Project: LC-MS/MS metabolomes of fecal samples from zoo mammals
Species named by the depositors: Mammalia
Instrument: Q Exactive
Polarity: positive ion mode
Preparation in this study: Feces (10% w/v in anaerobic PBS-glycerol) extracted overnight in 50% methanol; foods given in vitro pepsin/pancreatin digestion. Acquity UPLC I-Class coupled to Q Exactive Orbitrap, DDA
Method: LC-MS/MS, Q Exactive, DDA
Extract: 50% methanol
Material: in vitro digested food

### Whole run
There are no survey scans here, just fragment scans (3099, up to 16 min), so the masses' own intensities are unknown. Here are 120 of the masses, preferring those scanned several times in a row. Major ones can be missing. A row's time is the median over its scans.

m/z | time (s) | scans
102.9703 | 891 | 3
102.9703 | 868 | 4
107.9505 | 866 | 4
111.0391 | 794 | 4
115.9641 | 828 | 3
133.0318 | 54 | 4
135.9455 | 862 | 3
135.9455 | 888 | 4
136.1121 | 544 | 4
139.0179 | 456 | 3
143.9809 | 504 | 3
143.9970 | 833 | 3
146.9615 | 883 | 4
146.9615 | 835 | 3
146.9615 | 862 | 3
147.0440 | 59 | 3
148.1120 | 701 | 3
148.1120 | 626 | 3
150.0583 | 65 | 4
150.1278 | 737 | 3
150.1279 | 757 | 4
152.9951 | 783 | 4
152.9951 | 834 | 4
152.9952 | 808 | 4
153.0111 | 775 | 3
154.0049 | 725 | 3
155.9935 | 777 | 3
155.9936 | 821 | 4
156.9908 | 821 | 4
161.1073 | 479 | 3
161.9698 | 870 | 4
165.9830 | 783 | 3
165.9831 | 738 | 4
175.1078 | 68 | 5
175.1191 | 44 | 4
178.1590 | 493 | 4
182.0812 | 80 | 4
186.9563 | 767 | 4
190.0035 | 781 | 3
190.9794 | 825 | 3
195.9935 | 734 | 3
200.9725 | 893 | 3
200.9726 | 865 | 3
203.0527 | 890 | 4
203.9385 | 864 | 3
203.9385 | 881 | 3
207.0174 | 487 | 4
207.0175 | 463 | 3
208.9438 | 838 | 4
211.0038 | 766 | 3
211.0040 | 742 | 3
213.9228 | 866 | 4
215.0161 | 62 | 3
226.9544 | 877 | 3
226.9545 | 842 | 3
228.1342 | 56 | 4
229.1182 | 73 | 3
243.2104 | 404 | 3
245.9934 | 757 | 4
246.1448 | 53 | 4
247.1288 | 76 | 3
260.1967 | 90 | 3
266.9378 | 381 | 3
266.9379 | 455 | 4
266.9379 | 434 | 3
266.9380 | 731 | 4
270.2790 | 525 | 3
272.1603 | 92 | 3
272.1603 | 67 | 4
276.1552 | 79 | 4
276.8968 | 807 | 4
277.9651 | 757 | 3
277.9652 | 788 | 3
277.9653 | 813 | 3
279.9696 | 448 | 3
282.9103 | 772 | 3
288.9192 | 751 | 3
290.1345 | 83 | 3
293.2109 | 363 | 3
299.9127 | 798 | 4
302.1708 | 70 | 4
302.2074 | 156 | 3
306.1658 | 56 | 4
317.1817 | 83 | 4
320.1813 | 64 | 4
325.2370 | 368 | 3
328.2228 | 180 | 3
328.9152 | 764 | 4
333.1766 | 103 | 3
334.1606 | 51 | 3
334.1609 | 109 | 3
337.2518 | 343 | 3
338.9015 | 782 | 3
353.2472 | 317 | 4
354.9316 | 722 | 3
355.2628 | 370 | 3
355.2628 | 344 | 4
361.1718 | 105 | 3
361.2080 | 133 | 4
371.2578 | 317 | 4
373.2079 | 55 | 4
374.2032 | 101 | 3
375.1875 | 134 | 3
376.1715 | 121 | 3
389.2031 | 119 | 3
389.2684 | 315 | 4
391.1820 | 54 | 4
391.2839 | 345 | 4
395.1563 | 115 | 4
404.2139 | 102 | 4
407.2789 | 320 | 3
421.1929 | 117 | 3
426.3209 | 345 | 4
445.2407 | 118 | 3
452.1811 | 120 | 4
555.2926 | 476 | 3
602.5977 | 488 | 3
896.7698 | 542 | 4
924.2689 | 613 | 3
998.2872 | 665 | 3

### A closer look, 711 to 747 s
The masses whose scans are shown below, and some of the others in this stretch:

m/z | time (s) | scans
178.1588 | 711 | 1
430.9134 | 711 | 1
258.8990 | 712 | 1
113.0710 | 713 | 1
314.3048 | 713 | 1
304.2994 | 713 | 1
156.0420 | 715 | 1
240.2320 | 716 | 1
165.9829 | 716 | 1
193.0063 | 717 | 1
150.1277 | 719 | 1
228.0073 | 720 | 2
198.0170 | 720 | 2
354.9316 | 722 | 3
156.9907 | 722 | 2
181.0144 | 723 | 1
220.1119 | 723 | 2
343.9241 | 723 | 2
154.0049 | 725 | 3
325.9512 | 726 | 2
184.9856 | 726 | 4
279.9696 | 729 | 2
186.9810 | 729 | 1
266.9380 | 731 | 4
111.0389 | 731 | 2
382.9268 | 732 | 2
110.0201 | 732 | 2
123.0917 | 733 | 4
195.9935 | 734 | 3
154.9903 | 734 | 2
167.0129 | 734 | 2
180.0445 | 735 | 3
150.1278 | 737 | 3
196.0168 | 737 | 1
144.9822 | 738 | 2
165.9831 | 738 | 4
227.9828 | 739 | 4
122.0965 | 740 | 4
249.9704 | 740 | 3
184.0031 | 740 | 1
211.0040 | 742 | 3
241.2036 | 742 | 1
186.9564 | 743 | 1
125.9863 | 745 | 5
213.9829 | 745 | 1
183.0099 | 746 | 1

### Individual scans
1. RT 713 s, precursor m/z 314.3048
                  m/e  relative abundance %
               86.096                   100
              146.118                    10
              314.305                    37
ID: Tentative composition C19H40NO2+.
Annotated peaks:
314.305 C19H40NO2+ (precursor)
146.118 C7H16NO2+ (C12H24 lost)
86.096 C5H12N+
Ranked candidates for C19H39NO2 [M+H]+:
dodecyl 3-(diethylamino)propanoate, CCCCCCCCCCCCOC(=O)CCN(CC)CC: 0.25
something else: 0.75

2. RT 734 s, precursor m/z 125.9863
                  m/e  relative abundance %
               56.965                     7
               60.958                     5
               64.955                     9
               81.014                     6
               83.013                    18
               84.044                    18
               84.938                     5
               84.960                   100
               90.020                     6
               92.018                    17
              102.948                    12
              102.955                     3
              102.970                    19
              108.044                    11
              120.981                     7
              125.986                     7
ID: Reads as inorganic or metal-containing ion.

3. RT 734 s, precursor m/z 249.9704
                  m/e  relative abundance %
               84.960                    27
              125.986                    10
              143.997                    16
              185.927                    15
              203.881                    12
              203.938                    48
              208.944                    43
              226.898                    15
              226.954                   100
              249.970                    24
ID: Reads as inorganic or metal-containing ion.

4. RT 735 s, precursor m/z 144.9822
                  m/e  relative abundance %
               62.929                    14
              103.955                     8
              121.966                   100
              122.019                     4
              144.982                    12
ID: Reads as inorganic or metal-containing ion.

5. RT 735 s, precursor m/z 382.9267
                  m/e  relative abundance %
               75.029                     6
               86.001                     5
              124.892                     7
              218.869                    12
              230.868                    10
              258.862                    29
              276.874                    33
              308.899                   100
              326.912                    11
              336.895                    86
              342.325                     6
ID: Reads as inorganic or metal-containing ion.

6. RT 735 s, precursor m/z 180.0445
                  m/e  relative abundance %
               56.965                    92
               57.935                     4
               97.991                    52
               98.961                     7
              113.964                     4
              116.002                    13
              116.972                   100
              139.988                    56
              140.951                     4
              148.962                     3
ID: Reads as inorganic or metal-containing ion.

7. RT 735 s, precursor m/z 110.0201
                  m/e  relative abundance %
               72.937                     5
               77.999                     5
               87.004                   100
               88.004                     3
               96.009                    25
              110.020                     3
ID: Reads as inorganic or metal-containing ion.

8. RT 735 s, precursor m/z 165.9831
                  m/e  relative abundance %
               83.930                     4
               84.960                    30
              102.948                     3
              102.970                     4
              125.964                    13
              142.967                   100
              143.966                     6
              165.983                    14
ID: Reads as inorganic or metal-containing ion.

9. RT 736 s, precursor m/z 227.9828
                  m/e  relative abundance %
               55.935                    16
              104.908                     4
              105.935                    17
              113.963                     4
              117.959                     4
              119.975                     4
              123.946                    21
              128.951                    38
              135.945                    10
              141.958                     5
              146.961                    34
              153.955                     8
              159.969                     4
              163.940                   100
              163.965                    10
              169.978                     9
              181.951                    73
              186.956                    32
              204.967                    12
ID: Reads as inorganic or metal-containing ion.

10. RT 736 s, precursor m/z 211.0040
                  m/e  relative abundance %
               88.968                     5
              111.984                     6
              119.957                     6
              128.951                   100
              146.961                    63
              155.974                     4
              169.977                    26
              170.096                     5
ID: Reads as inorganic or metal-containing ion.

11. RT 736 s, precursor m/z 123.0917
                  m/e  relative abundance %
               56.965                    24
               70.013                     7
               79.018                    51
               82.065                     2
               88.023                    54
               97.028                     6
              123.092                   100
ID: Tentative composition C7H11N2+. This spectrum alone may not be enough to confirm it.

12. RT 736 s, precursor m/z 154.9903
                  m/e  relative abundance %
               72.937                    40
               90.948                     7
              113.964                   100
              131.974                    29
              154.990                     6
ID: Reads as inorganic or metal-containing ion.

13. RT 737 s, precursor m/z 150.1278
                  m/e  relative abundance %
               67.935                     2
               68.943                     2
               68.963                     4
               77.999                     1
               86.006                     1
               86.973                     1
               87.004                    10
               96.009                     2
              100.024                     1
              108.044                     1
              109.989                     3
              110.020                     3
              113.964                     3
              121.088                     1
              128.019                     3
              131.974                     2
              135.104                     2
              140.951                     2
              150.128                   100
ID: Tentative composition C10H16N+. This spectrum alone may not be enough to confirm it.

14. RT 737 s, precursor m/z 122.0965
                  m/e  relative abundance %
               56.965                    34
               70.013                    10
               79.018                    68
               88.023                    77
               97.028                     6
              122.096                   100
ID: Tentative composition C8H12N+. This spectrum alone may not be enough to confirm it. Some main peaks are unassigned, so the spectrum may be mixed.

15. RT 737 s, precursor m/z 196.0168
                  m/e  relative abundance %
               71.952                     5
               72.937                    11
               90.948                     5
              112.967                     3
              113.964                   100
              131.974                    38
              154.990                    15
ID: Reads as inorganic or metal-containing ion.

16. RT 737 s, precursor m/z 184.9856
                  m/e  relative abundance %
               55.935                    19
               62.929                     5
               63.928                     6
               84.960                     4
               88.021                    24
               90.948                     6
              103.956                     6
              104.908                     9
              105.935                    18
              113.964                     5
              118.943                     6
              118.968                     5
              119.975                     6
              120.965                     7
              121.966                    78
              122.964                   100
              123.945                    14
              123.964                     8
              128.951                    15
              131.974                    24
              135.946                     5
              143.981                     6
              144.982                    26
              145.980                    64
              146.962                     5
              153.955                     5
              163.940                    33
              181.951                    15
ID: Reads as inorganic or metal-containing ion.

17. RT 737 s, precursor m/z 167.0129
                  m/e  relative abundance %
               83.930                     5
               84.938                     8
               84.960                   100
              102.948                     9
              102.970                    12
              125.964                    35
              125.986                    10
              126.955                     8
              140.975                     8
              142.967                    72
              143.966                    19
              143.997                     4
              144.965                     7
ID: Reads as inorganic or metal-containing ion.

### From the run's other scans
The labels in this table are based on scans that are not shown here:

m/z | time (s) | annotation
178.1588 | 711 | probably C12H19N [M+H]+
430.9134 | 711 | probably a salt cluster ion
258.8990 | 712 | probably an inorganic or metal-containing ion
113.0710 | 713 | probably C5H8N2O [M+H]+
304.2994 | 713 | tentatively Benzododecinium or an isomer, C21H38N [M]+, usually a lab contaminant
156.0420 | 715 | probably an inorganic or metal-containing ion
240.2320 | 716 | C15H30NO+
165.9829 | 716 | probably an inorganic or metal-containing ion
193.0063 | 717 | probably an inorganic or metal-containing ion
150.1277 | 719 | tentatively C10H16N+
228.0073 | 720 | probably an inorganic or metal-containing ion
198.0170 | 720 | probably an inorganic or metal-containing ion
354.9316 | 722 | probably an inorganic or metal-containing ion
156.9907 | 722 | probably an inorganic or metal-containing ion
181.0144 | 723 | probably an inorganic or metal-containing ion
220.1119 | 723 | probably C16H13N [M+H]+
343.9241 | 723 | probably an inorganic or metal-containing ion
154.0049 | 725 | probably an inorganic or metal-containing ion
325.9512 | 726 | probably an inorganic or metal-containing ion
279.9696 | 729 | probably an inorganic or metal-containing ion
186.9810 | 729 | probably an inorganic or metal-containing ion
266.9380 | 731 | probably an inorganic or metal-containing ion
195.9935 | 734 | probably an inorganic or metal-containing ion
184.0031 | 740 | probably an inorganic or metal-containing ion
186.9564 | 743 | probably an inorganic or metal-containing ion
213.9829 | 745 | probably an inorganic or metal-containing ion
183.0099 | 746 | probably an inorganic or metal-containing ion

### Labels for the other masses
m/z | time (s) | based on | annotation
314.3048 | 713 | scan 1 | tentatively C19H40NO2+
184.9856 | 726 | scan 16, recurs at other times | probably an inorganic or metal-containing ion (perhaps background, or a peak's tail)
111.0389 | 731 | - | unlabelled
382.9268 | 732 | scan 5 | probably an inorganic or metal-containing ion
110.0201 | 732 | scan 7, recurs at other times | probably an inorganic or metal-containing ion (perhaps background, or a peak's tail)
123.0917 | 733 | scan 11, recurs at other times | tentatively C7H11N2+ (perhaps background, or a peak's tail)
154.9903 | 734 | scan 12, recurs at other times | probably an inorganic or metal-containing ion (perhaps background, or a peak's tail)
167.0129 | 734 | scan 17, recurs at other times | probably an inorganic or metal-containing ion (perhaps background, or a peak's tail)
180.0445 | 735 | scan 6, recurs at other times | probably an inorganic or metal-containing ion (perhaps background, or a peak's tail)
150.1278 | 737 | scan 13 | tentatively C10H16N+
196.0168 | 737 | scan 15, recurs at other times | probably an inorganic or metal-containing ion (perhaps background, or a peak's tail)
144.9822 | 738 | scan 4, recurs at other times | probably an inorganic or metal-containing ion (perhaps background, or a peak's tail)
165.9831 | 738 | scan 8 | probably an inorganic or metal-containing ion
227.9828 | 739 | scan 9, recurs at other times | probably an inorganic or metal-containing ion (perhaps background, or a peak's tail)
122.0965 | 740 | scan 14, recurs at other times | tentatively C8H12N+ (the spectrum may be mixed) (perhaps background, or a peak's tail)
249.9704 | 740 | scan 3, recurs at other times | probably an inorganic or metal-containing ion (perhaps background, or a peak's tail)
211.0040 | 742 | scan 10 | probably an inorganic or metal-containing ion
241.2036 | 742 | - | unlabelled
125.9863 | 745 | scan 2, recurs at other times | probably an inorganic or metal-containing ion (perhaps background, or a peak's tail)